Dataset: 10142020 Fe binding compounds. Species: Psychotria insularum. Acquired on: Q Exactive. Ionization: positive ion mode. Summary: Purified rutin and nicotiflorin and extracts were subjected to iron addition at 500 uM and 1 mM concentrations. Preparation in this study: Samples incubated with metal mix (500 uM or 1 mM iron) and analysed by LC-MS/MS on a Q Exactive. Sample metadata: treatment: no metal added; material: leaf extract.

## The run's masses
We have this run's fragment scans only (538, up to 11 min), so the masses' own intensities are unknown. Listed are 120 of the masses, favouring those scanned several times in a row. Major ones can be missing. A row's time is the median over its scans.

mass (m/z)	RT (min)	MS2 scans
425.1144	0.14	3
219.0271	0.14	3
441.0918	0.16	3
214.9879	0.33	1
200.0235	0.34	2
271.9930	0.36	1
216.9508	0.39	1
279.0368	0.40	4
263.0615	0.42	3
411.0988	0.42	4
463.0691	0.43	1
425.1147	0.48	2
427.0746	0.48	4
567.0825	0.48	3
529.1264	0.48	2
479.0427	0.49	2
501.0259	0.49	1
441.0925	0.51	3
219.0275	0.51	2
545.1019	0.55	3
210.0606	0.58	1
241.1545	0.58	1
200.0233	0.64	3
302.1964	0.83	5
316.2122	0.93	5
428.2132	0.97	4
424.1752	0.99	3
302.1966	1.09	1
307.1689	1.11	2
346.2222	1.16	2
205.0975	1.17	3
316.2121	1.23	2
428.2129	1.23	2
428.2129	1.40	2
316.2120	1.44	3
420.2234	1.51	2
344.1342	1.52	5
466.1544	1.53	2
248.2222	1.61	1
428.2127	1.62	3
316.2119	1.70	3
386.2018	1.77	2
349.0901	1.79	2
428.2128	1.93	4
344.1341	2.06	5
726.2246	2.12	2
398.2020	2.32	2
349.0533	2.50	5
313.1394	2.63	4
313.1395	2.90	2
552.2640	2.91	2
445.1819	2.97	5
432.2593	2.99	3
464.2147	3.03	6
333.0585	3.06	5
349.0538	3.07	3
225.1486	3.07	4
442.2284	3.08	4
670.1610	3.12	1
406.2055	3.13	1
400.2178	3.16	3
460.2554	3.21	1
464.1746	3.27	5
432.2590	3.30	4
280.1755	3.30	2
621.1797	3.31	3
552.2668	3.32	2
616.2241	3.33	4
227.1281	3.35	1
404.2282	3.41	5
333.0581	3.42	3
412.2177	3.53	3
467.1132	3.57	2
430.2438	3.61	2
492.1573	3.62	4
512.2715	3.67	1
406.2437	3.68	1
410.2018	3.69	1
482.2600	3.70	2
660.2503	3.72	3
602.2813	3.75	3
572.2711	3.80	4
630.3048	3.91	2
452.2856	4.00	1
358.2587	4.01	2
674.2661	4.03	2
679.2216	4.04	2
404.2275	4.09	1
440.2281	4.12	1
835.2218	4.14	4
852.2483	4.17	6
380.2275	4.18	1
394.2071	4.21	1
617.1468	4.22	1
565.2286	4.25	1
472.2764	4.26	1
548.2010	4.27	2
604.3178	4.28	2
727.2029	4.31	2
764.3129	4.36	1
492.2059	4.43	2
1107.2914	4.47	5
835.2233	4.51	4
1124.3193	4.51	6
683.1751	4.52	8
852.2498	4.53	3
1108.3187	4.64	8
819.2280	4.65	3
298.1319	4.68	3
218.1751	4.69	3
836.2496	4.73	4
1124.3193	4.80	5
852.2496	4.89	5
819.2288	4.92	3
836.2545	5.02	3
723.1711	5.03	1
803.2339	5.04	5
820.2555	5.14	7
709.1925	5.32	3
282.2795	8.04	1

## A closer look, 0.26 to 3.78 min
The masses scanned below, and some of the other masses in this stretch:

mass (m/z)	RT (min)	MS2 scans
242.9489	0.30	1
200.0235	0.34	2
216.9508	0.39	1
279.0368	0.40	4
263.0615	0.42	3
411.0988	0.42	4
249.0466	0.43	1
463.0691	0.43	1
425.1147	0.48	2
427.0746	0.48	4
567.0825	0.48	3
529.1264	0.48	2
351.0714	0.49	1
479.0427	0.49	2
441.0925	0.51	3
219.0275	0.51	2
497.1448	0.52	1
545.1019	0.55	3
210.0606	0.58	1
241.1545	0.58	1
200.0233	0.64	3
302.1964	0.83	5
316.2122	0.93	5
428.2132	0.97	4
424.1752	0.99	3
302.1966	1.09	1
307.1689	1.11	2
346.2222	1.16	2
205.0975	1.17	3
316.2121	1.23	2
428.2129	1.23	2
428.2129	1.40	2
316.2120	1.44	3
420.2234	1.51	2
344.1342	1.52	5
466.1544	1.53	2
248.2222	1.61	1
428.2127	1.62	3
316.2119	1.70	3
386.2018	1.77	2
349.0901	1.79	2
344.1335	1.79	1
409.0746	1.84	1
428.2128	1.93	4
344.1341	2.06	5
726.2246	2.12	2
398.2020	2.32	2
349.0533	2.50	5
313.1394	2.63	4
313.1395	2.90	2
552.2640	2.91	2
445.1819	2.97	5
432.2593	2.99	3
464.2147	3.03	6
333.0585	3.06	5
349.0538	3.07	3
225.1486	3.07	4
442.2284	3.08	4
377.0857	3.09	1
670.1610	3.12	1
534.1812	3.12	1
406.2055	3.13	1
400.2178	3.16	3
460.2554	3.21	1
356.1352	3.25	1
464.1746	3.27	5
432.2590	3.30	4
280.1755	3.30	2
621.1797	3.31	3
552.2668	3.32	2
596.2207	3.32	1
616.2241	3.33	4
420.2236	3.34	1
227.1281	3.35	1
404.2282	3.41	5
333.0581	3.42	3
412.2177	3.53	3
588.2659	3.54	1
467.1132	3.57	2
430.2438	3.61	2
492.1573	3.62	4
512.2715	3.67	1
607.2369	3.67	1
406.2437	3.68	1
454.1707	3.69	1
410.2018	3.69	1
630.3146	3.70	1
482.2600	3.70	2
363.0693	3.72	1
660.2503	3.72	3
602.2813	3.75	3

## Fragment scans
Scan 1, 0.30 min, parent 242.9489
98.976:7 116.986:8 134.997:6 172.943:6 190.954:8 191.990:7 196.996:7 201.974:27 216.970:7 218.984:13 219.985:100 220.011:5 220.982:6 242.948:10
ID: Reads as inorganic or metal-containing ion. (p = 0.80)

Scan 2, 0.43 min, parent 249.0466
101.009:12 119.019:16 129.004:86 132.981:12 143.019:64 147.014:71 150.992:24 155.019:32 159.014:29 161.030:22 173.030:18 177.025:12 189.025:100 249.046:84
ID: Precursor loses C2H4O2 to 189.025.

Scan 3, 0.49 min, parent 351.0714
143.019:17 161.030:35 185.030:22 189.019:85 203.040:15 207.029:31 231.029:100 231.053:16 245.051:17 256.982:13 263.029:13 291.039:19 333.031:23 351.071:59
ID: Best ion formula, uncertain: C16H15O9+. (p = 0.79).
Annotated peaks:
185.030: C4H9O8+
207.029: C10H7O5+
231.029: C12H7O5+
351.071: C16H15O9+ (precursor)

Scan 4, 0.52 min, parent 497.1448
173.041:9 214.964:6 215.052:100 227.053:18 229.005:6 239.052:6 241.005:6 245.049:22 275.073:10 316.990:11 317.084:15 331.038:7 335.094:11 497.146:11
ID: Precursor loses C6H10O5 to 335.094, C6H12O6 to 317.084.

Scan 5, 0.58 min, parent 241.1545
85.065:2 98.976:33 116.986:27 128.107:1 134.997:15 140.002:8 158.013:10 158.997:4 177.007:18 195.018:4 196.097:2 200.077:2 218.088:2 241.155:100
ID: Best ion formula, uncertain: C12H21N2O3+. This spectrum alone may not be enough to confirm it. Much of the strong signal is not assigned to this ion.

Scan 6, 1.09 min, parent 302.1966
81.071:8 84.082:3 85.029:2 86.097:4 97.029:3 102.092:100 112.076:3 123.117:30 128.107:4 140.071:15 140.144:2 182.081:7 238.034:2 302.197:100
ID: Tentatively CC1(C)CC(OC(=O)CCC(=O)O)CC(C)(C)N1CCO (C15H27NO5, [M+H]+). (p = 0.63).
Chance of each structure for C15H27NO5 [M+H]+:
CC1(C)CC(OC(=O)CCC(=O)O)CC(C)(C)N1CCO, p=0.63
CC1(C)CC(O)CC(C)(C)N1CCOC(=O)CCC(=O)O, p=0.05
CCON1C(C)(C)CC(OC(=O)CCC(=O)O)CC1(C)C, p=0.04
CC(O)N1C(C)(C)CC(OC(=O)CCC(=O)O)CC1(C)C, p=0.03
none of these, p=0.25
Annotated peaks:
81.071: C6H9+
102.092: C5H12NO+
123.117: C9H15+
140.071: C7H10NO2+
302.197: C15H28NO5+ (precursor)

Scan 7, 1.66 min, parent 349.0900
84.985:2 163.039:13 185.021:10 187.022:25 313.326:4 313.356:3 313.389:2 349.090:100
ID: [M+Na]+ of C15H18O8; a weak lead is Coumaroyl Hexoside, O=C(C=Cc1ccc(O)cc1)OC1OC(CO)C(O)C(O)C1O or something close to it. (p = 0.53). Class: Cinnamic acids and derivatives. This ion alone may not settle the call.
Annotated peaks:
163.039: C9H7O3+
185.021: C9H6NaO3+
187.022: C5H8NaO6+
349.090: C15H18NaO8+ (precursor)

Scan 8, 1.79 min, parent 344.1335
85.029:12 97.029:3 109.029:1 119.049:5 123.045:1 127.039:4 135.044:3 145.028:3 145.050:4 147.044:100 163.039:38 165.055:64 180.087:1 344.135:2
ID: Elutes with scan 7, and together they fit one molecule, C15H18O8, as [M+Na]+ there and [M+NH4]+ here. [M+NH4]+ of C15H18O8; a weak lead is Coumaroyl Hexoside, O=C(C=Cc1ccc(O)cc1)OC1OC(CO)C(O)C(O)C1O or something close to it. (p = 0.56). Class: Cinnamic acids and derivatives.
Annotated peaks:
85.029: C4H5O2+
119.049: C8H7O+
147.044: C9H7O2+
163.039: C9H7O3+
165.055: C9H9O3+
344.135: C15H22NO8+ (precursor)

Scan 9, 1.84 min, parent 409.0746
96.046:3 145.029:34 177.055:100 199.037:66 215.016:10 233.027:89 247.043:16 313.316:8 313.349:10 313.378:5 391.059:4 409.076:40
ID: Likely O-Feruloylgalactaric acid, COc1cc(C=CC(=O)OC(C(=O)O)C(O)C(O)C(O)C(=O)O)ccc1O (C16H18O11, [M+Na]+). (p = 0.83). Class: Organooxygen compounds.
Chance of each structure for C16H18O11 [M+Na]+:
O-Feruloylgalactaric acid, COc1cc(C=CC(=O)OC(C(=O)O)C(O)C(O)C(O)C(=O)O)ccc1O, p=0.83
none of these, p=0.17
Annotated peaks:
145.029: C9H5O2+
177.055: C10H9O3+ feruloyl acylium
199.037: C10H8NaO3+
215.016: C6H8NaO7+
233.027: C6H10NaO8+
247.043: C7H12NaO8+
409.076: C16H18NaO11+ (precursor)

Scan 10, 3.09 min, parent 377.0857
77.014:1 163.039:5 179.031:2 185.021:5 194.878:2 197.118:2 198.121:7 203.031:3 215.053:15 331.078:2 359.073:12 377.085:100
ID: [M+Na]+ of C16H18O9: Chlorogenic Acid, O=C(C=Cc1ccc(O)c(O)c1)OC1CC(O)(C(=O)O)CC(O)C1O, or an isomer much like it. (p = 0.90). Class: Organooxygen compounds.
Chance of each structure for C16H18O9 [M+Na]+:
Chlorogenic Acid, O=C(C=Cc1ccc(O)c(O)c1)OC1CC(O)(C(=O)O)CC(O)C1O, p=0.35
Cryptochlorogenic acid, O=C(C=Cc1ccc(O)c(O)c1)OC1C(O)CC(O)(C(=O)O)CC1O, p=0.05
1-Caffeoylquinic acid, O=C(C=Cc1ccc(O)c(O)c1)OC1(C(=O)O)CC(O)C(O)C(O)C1, p=0.03
none of these, p=0.57
Annotated peaks:
163.039: C9H7O3+
185.021: C9H6NaO3+
203.031: C9H8NaO4+
215.053: C7H12NaO6+
359.073: C16H16NaO8+
377.085: C16H18NaO9+ (precursor)

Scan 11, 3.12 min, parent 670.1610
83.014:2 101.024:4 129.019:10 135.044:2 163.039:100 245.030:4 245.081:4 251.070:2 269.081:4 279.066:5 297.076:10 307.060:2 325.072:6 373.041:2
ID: C28H32NO18+; most likely C14H14O9 as [2M+NH4]+. No structure assigned. (p = 0.91). Class: Cinnamic acids and derivatives. This ion alone may not settle the call.
Annotated peaks:
129.019: C5H5O4+
163.039: C9H7O3+
245.030: C9H9O8+
269.081: C16H13O4+
279.066: C17H11O4+
297.076: C17H13O5+
325.072: C18H13O6+

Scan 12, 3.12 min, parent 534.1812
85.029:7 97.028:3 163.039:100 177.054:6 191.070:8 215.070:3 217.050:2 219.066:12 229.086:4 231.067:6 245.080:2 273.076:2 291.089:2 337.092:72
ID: C22H32NO14+; most likely C22H28O14 as [M+NH4]+. No structure assigned. (p = 0.88).
Annotated peaks:
85.029: C4H5O2+
163.039: C9H7O3+
177.054: C10H9O3+
191.070: C11H11O3+
219.066: C12H11O4+
229.086: C14H13O3+
337.092: C16H17O8+

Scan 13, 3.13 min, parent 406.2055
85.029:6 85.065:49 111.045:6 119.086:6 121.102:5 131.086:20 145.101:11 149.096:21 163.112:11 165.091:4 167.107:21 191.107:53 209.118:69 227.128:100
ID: 12:4+3O fatty acyl hexoside, C18H28O9, [M+NH4]+, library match (level 2). SMILES O=C(O)CC1CCC(=O)C1CC=CCCOC1OC(CO)C(O)C(O)C1O Regioisomers cannot be ruled out by MS2. Compound class: Lipids and lipid-like molecules / Fatty Acyls.
Annotated peaks:
85.029: C4H5O2+
85.065: C5H9O+
111.045: C6H7O2+
119.086: C9H11+
121.102: C9H13+
131.086: C10H11+
145.101: C11H13+
149.096: C10H13O+
163.112: C11H15O+
165.091: C10H13O2+
167.107: C10H15O2+
191.107: C12H15O2+
209.118: C12H17O3+
227.128: C12H19O4+

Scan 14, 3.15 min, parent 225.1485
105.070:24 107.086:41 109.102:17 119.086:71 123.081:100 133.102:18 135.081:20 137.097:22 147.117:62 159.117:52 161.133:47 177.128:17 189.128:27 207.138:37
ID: The ion is C13H21O3+. (p = 1.00).
Annotated peaks:
105.070: C8H9+
107.086: C8H11+
109.102: C8H13+
119.086: C9H11+
123.081: C8H11O+
133.102: C10H13+
135.081: C9H11O+
137.097: C9H13O+
147.117: C11H15+
159.117: C12H15+
161.133: C12H17+
177.128: C12H17O+
189.128: C13H17O+
207.138: C13H19O2+

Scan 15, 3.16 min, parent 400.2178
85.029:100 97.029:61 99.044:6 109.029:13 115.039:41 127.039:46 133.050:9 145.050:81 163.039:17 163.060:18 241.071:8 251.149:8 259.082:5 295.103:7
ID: C16H34NO10+; most likely C16H30O10 as [M+NH4]+. No structure assigned. (p = 0.96). Class: Fatty Acyls.
Chance of each structure for C16H30O10 [M+NH4]+:
CC(C)CCOC1OC(COC2OCC(O)C(O)C2O)C(O)C(O)C1O, p=0.10
CCCCCOC1OC(COC2OCC(O)C(O)C2O)C(O)C(O)C1O (in silico), p=0.08
none of these, p=0.82
Annotated peaks:
85.029: C4H5O2+
97.029: C5H5O2+
99.044: C5H7O2+
109.029: C6H5O2+
115.039: C5H7O3+
127.039: C6H7O3+
133.050: C5H9O4+
145.050: C6H9O4+
163.039: C9H7O3+
163.060: C6H11O5+
251.149: C11H23O6+

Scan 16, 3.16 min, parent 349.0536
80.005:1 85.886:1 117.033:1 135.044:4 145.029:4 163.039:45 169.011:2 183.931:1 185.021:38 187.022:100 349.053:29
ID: C14H14NaO9+; most likely C14H14O9 as [M+Na]+. No structure assigned. (p = 1.00). Class: Cinnamic acids and derivatives.
Chance of each structure for C14H14O9 [M+Na]+:
COC(=O)C(OC(=O)C=Cc1ccc(O)c(O)c1)C(O)C(=O)O, p=0.06
O=C(O)CC(O)C(OC(=O)C=Cc1ccc(O)c(O)c1)C(=O)O (in silico), p=0.04
none of these, p=0.90
Annotated peaks:
163.039: C9H7O3+
185.021: C9H6NaO3+
187.022: C5H8NaO6+
349.053: C14H14NaO9+ (precursor)

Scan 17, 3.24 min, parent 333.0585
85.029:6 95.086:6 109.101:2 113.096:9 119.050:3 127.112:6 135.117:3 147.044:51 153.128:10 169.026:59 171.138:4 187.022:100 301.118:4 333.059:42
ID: C14H14NaO8+; most likely C14H14O8 as [M+Na]+. No structure assigned. (p = 0.97). Class: Cinnamic acids and derivatives.
Chance of each structure for C14H14O8 [M+Na]+:
Mono-trans-p-coumaroylmesotartaric acid, O=C(O)CC(O)C(OC(=O)C=Cc1ccc(O)cc1)C(=O)O, p=0.12
none of these, p=0.88
Annotated peaks:
85.029: C4H5O2+
95.086: C7H11+
147.044: C9H7O2+
169.026: C9H6NaO2+
187.022: C5H8NaO6+
333.059: C14H14NaO8+ (precursor)

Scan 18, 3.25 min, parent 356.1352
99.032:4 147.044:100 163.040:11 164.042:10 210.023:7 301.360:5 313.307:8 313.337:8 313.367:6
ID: No annotation.

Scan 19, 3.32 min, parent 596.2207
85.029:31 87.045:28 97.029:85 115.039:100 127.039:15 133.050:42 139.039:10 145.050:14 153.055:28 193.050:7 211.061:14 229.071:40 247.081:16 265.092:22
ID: C24H38NO16+; most likely C24H34O16 as [M+NH4]+. No structure assigned. (p = 1.00).
Annotated peaks:
85.029: C4H5O2+
87.045: C4H7O2+
97.029: C5H5O2+
115.039: C5H7O3+
127.039: C6H7O3+
133.050: C5H9O4+
139.039: C7H7O3+
145.050: C6H9O4+
153.055: C8H9O3+
193.050: C10H9O4+
211.061: C10H11O5+
229.071: C10H13O6+
265.092: C10H17O8+

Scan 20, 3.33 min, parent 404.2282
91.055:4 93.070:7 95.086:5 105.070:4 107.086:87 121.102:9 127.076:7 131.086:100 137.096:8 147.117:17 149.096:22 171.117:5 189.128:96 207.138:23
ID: Level 3: related to the [M+NH4]+ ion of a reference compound, CC(=O)CCC1=C(C)C(OC2OC(CO)C(O)C(O)C2O)C(O)CC1(C)C, with -H2 (-2.0157 Da). Likely C19H30O8, observed as [M+NH4]+. Treat the relationship as a lead only.
Annotated peaks:
91.055: C7H7+
93.070: C7H9+
95.086: C7H11+
105.070: C8H9+
107.086: C8H11+
121.102: C9H13+
131.086: C10H11+
147.117: C11H15+
149.096: C10H13O+
171.117: C13H15+
189.128: C13H17O+
207.138: C13H19O2+

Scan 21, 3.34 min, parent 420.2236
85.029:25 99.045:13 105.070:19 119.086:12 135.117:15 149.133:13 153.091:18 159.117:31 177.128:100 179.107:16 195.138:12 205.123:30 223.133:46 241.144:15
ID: C19H34NO9+; most likely C19H30O9 as [M+NH4]+. No structure assigned. (p = 0.99).
Annotated peaks:
85.029: C4H5O2+
99.045: C5H7O2+
105.070: C8H9+
119.086: C9H11+
135.117: C10H15+
149.133: C11H17+
153.091: C9H13O2+
159.117: C12H15+
177.128: C12H17O+
179.107: C11H15O2+
195.138: C12H19O2+
205.123: C13H17O2+
223.133: C13H19O3+
241.144: C13H21O4+

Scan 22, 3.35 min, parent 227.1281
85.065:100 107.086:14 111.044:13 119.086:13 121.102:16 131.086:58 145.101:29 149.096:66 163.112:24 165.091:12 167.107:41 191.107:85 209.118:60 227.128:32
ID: Tentative: 12-hydroxyjasmonic acid (C12H18O4, [M+H]+), O=C(O)CC1CCC(=O)C1CC=CCCO, or a close isomer. (Lipids and lipid-like molecules / Fatty Acyls).
Annotated peaks:
85.065: C5H9O+
111.044: C6H7O2+
119.086: C9H11+
131.086: C10H11+
145.101: C11H13+
149.096: C10H13O+
163.112: C11H15O+
165.091: C10H13O2+
167.107: C10H15O2+
191.107: C12H15O2+
209.118: C12H17O3+
227.128: C12H19O4+ (precursor)

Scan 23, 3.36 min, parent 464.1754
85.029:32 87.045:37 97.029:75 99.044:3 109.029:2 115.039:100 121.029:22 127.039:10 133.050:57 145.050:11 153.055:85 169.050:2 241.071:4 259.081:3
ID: [M+NH4]+ of C19H26O12. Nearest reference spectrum Gaultherin, O(c1ccccc1C(=O)OC)C1OC(COC2OCC(O)C(O)C2O)C(O)C(O)C1O; the fit is partial, so an isomer is as likely. Belongs to Organic oxygen compounds > Organooxygen compounds.
Annotated peaks:
85.029: C4H5O2+
87.045: C4H7O2+
97.029: C5H5O2+
99.044: C5H7O2+
109.029: C6H5O2+
115.039: C5H7O3+
121.029: C7H5O2+
127.039: C6H7O3+
133.050: C5H9O4+
145.050: C6H9O4+
153.055: C8H9O3+
241.071: C11H13O6+
259.081: C11H15O7+

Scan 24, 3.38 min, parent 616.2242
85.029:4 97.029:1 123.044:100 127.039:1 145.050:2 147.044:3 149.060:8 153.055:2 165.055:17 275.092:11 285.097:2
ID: C27H38NO15+; most likely C27H34O15 as [M+NH4]+. No structure assigned. (p = 0.99). Class: Flavonoids.
Chance of each structure for C27H34O15 [M+NH4]+:
OCC1OC(Oc2ccc3c(c2)OC(c2ccc(O)c(OC4OC(CO)C(O)C(O)C4O)c2)C(O)C3)C(O)C(O)C1O (in silico), p=0.09
OCC1OC(Oc2ccc3c(c2)OC(c2ccc(OC4OC(CO)C(O)C(O)C4O)c(O)c2)C(O)C3)C(O)C(O)C1O (in silico), p=0.03
none of these, p=0.88
Annotated peaks:
123.044: C7H7O2+
149.060: C9H9O2+
165.055: C9H9O3+
275.092: C15H15O5+

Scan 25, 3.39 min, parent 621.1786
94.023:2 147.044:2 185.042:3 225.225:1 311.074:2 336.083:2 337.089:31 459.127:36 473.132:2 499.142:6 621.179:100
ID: Appears at about the same time as scan 24, and together they fit one molecule, C27H34O15, as [M+NH4]+ there and [M+Na]+ here. The ion is then C27H34NaO15+.
Annotated peaks:
147.044: C9H7O2+
185.042: C6H10NaO5+
311.074: C12H16NaO8+
337.089: C14H18NaO8+
459.127: C21H24NaO10+
473.132: C20H25O13+
499.142: C20H28NaO13+
621.179: C27H34NaO15+ (precursor)

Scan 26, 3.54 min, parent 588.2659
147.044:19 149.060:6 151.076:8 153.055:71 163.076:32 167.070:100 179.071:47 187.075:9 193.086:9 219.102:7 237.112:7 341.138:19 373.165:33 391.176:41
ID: C27H42NO13+; most likely C27H38O13 as [M+NH4]+. No structure assigned. (p = 0.96). Class: Lignan glycosides.
Annotated peaks:
147.044: C9H7O2+
149.060: C9H9O2+
151.076: C9H11O2+
153.055: C8H9O3+
163.076: C10H11O2+
167.070: C9H11O3+
179.071: C10H11O3+
187.075: C12H11O2+
193.086: C11H13O3+
219.102: C13H15O3+
237.112: C13H17O4+
391.176: C21H27O7+

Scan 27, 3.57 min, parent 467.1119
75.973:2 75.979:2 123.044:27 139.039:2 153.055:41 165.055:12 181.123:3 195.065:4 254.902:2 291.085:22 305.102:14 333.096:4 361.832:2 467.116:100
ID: Small ions: 123.044 C7H7O2+. Tentative formulas, best first: C20H23N2O9S+ 0.37.

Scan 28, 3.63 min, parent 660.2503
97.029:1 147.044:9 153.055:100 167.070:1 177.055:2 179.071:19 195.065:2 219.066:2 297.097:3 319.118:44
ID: C29H42NO16+; most likely C29H38O16 as [M+NH4]+. No structure assigned. (p = 0.98). Class: Flavonoids.
Annotated peaks:
147.044: C9H7O2+
153.055: C8H9O3+
179.071: C10H11O3+
319.118: C17H19O6+

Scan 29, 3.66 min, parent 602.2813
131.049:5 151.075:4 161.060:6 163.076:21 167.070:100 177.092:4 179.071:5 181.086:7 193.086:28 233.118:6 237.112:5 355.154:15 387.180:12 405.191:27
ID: [M+NH4]+ of C28H40O13; a weak lead is COc1cc(CC(CO)C(COC2OC(CO)C(O)C(O)C2O)Cc2cc(OC)c(O)c(OC)c2)cc(OC)c1O or something close to it. (p = 0.51). Class: Lignan glycosides.
Chance of each structure for C28H40O13 [M+NH4]+:
COc1cc(CC(CO)C(COC2OC(CO)C(O)C(O)C2O)Cc2cc(OC)c(O)c(OC)c2)cc(OC)c1O, p=0.23
COCC(Cc1cc(OC)c(O)c(OC)c1)C(COC1OC(CO)C(O)C(O)C1O)Cc1cc(O)c(O)c(OC)c1, p=0.04
COc1cc(CC(CO)C(CO)Cc2cc(OC)c(OC3OC(CO)C(O)C(O)C3O)c(OC)c2)cc(OC)c1O, p=0.03
none of these, p=0.70
Annotated peaks:
131.049: C9H7O+
151.075: C9H11O2+
161.060: C10H9O2+
163.076: C10H11O2+
167.070: C9H11O3+
177.092: C11H13O2+
179.071: C10H11O3+
181.086: C10H13O3+
193.086: C11H13O3+
233.118: C14H17O3+
237.112: C13H17O4+
405.191: C22H29O7+

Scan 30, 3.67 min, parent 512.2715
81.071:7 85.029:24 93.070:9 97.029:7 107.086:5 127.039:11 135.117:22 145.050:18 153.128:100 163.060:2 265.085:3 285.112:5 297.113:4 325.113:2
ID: C22H42NO12+; most likely C22H38O12 as [M+NH4]+. No structure assigned. (p = 0.99).
Annotated peaks:
81.071: C6H9+
85.029: C4H5O2+
93.070: C7H9+
97.029: C5H5O2+
107.086: C8H11+
127.039: C6H7O3+
135.117: C10H15+
145.050: C6H9O4+
153.128: C10H17O+

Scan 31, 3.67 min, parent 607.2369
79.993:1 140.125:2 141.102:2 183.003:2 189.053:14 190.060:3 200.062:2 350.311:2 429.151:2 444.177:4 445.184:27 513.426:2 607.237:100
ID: Comes out with scan 29, and together they fit one molecule, C28H40O13, as [M+NH4]+ there and [M+Na]+ here. So this ion is probably C28H40NaO13+.
Chance of each structure for C28H40O13 [M+Na]+:
COc1cc(CC(CO)C(CO)Cc2cc(OC)c(OC3OC(CO)C(O)C(O)C3O)c(OC)c2)cc(OC)c1O, p=0.45
COCC(Cc1cc(OC)c(O)c(OC)c1)C(COC1OC(CO)C(O)C(O)C1O)Cc1cc(O)c(O)c(OC)c1, p=0.04
COc1cc(CC(CO)C(COC2OC(CO)C(O)C(O)C2O)Cc2cc(OC)c(O)c(OC)c2)cc(OC)c1O, p=0.03
none of these, p=0.48
Annotated peaks:
189.053: C9H10NaO3+
444.177: C22H29NaO8+•
445.184: C22H30NaO8+
607.237: C28H40NaO13+ (precursor)

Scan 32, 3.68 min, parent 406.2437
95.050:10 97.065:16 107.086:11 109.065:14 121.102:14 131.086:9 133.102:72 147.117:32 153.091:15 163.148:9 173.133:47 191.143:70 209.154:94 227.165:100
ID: C19H36NO8+; most likely C19H32O8 as [M+NH4]+. No structure assigned. (p = 0.98).
Annotated peaks:
95.050: C6H7O+
97.065: C6H9O+
107.086: C8H11+
109.065: C7H9O+
121.102: C9H13+
131.086: C10H11+
133.102: C10H13+
147.117: C11H15+
153.091: C9H13O2+
163.148: C12H19+
173.133: C13H17+
191.143: C13H19O+
209.154: C13H21O2+
227.165: C13H23O3+

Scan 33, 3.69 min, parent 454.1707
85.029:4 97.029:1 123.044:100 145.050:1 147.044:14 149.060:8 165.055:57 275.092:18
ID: C21H28NO10+; most likely C21H24O10 as [M+NH4]+. No structure assigned. (p = 0.73). Class: Flavonoids.
Annotated peaks:
123.044: C7H7O2+
147.044: C9H7O2+
149.060: C9H9O2+
165.055: C9H9O3+
275.092: C15H15O5+

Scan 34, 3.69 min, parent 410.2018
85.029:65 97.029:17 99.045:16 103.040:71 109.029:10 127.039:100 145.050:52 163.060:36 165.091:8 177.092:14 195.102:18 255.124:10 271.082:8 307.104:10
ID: C17H32NO10+; most likely C17H28O10 as [M+NH4]+. No structure assigned. (p = 0.99). Class: Saccharolipids.
Chance of each structure for C17H28O10 [M+NH4]+:
C=C(C)CCOC1OC(COC(=O)CC(C)(O)CC(=O)O)C(O)C(O)C1O (in silico), p=0.17
none of these, p=0.83
Annotated peaks:
85.029: C4H5O2+
97.029: C5H5O2+
99.045: C5H7O2+
103.040: C4H7O3+
109.029: C6H5O2+
127.039: C6H7O3+
145.050: C6H9O4+
163.060: C6H11O5+
165.091: C10H13O2+
177.092: C11H13O2+
195.102: C11H15O3+
307.104: C12H19O9+

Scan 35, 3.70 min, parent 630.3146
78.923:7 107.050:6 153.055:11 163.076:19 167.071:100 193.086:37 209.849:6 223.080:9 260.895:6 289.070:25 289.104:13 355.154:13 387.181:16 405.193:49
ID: C30H48NO13+; most likely C30H44O13 as [M+NH4]+. No structure assigned. (p = 0.96).
Annotated peaks:
107.050: C7H7O+
153.055: C8H9O3+
163.076: C10H11O2+
167.071: C9H11O3+
193.086: C11H13O3+
289.104: C23H13+
405.193: C22H29O7+

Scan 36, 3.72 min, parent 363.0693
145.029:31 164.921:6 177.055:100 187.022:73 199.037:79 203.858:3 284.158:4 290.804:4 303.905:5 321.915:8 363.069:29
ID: C15H16NaO9+; most likely C15H16O9 as [M+Na]+. No structure assigned. (p = 1.00). Class: Cinnamic acids and derivatives.
Annotated peaks:
145.029: C9H5O2+
177.055: C10H9O3+
187.022: C5H8NaO6+
199.037: C10H8NaO3+
363.069: C15H16NaO9+ (precursor)

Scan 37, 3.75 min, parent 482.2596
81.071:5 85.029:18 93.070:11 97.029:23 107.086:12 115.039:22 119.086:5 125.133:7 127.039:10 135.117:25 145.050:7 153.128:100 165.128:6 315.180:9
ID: C21H40NO11+; most likely C21H36O11 as [M+NH4]+. No structure assigned. (p = 0.93).
Chance of each structure for C21H36O11 [M+NH4]+:
C=CC1(C)CCC(C(C)(C)OC2OC(COC3OCC(O)(CO)C3O)C(O)C(O)C2O)O1, p=0.13
CC1(C)C2CCC(O)(COC3OC(COC4OCC(O)(CO)C4O)C(O)C(O)C3O)C1C2, p=0.04
CC1(C)OC2(C)CCC1CC2OC1OC(COC2OCC(O)(CO)C2O)C(O)C(O)C1O, p=0.04
Linalool oxide D 3-[apiosyl-(1->6)-glucoside], C=CC1(C)CCC(OC2OC(COC3OCC(O)(CO)C3O)C(O)C(O)C2O)C(C)(C)O1, p=0.04
none of these, p=0.75
Annotated peaks:
81.071: C6H9+
85.029: C4H5O2+
93.070: C7H9+
97.029: C5H5O2+
107.086: C8H11+
115.039: C5H7O3+
119.086: C9H11+
125.133: C9H17+
127.039: C6H7O3+
135.117: C10H15+
145.050: C6H9O4+
153.128: C10H17O+
165.128: C11H17O+
315.180: C16H27O6+

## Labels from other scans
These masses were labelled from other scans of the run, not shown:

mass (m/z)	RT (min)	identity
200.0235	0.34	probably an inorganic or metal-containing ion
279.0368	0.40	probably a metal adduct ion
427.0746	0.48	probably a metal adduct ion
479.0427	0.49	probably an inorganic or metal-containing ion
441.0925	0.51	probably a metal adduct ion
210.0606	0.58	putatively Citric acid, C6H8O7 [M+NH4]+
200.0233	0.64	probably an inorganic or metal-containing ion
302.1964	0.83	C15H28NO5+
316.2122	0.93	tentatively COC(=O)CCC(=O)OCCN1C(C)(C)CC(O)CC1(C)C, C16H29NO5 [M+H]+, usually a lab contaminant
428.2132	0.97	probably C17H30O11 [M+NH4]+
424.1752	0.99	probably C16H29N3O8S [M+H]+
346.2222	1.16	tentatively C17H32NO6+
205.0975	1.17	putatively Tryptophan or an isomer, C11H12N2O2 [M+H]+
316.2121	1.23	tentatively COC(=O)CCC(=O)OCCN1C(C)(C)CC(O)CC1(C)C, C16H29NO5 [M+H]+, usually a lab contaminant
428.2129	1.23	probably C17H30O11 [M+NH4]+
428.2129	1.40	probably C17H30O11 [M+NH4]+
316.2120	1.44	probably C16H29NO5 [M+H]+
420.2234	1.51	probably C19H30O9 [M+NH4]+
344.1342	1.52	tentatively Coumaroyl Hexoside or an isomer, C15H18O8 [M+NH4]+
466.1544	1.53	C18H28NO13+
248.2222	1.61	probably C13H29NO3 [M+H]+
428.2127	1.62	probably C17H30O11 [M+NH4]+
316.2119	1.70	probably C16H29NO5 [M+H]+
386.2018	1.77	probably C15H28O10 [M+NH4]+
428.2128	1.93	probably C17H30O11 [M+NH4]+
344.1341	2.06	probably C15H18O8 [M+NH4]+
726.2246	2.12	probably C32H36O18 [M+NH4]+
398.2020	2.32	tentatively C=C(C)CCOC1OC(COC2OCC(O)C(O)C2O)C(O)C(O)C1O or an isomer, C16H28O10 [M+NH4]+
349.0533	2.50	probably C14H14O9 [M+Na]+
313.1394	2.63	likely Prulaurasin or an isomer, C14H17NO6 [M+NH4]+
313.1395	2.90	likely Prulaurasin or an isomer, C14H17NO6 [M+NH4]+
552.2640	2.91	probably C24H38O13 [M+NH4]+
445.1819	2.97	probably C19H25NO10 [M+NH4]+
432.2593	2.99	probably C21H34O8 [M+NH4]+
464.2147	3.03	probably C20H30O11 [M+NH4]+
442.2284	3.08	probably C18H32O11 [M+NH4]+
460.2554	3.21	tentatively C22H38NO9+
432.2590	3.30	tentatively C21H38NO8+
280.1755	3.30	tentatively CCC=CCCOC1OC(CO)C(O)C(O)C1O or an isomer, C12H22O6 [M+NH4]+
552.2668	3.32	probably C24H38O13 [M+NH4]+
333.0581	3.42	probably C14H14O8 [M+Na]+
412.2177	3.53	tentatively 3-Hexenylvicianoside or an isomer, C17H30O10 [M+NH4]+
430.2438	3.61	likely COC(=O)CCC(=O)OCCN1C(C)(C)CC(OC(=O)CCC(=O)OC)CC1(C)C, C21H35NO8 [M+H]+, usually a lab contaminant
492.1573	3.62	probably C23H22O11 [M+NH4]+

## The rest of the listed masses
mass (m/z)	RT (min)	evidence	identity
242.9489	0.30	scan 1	probably an inorganic or metal-containing ion
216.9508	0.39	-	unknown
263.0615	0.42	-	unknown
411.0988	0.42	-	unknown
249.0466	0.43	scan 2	unknown
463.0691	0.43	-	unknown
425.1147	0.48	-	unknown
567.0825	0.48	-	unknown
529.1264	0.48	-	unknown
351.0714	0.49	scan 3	tentatively C16H15O9+
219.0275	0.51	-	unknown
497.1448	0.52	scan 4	unknown
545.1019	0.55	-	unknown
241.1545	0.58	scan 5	tentatively C12H21N2O3+ (the spectrum may be mixed)
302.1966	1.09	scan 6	tentatively CC1(C)CC(OC(=O)CCC(=O)O)CC(C)(C)N1CCO, C15H27NO5 [M+H]+, usually a lab contaminant
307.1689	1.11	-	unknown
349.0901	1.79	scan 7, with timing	probably [M+Na]+ of the molecule that gives 344.1335 (tentatively Coumaroyl Hexoside or an isomer)
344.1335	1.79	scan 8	tentatively Coumaroyl Hexoside or an isomer, C15H18O8 [M+NH4]+
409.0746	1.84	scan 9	likely O-Feruloylgalactaric acid, C16H18O11 [M+Na]+
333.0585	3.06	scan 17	probably C14H14O8 [M+Na]+
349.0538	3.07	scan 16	probably C14H14O9 [M+Na]+
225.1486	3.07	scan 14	C13H21O3+
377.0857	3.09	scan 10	Chlorogenic Acid or an isomer, C16H18O9 [M+Na]+
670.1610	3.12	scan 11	probably C14H14O9 [2M+NH4]+
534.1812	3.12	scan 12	probably C22H28O14 [M+NH4]+
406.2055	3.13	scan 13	putatively 12:4+3O fatty acyl hexoside or an isomer, C18H28O9 [M+NH4]+
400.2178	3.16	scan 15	probably C16H30O10 [M+NH4]+
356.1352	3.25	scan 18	unknown
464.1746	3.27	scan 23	tentatively Gaultherin or an isomer, C19H26O12 [M+NH4]+
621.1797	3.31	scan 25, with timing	probably [M+Na]+ of the molecule that gives 616.2241 (C27H34O15)
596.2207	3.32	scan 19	probably C24H34O16 [M+NH4]+
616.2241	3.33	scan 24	probably C27H34O15 [M+NH4]+
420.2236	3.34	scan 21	probably C19H30O9 [M+NH4]+
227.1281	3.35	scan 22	tentatively 12-hydroxyjasmonic acid or an isomer, C12H18O4 [M+H]+
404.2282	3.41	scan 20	probably C19H30O8 [M+NH4]+
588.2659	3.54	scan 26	probably C27H38O13 [M+NH4]+
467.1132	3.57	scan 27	unknown
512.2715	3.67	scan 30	probably C22H38O12 [M+NH4]+
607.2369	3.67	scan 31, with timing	probably [M+Na]+ of the molecule that gives 602.2813 (C28H40O13)
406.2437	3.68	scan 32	probably C19H32O8 [M+NH4]+
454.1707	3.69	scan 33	probably C21H24O10 [M+NH4]+
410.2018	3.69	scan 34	probably C17H28O10 [M+NH4]+
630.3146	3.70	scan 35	probably C30H44O13 [M+NH4]+
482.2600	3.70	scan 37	probably C21H36O11 [M+NH4]+
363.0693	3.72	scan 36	probably C15H16O9 [M+Na]+
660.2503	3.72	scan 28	probably C29H38O16 [M+NH4]+
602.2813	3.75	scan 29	tentatively COc1cc(CC(CO)C(COC2OC(CO)C(O)C(O)C2O)Cc2cc(OC)c(O)c(OC)c2)cc(OC)c1O or an isomer, C28H40O13 [M+NH4]+

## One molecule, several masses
- At 1.79 min, 2 masses probably come from one molecule, tentatively Coumaroyl Hexoside or an isomer (C15H18O8): 344.1335 [M+NH4]+ and 349.0901 [M+Na]+.
- At 3.33 min, 2 masses probably come from one molecule, C27H34O15: 616.2241 [M+NH4]+ and 621.1797 [M+Na]+.
- At 3.75 min, 2 masses probably come from one molecule, tentatively COc1cc(CC(CO)C(COC2OC(CO)C(O)C(O)C2O)Cc2cc(OC)c(O)c(OC)c2)cc(OC)c1O or an isomer (C28H40O13): 602.2813 [M+NH4]+ and 607.2369 [M+Na]+.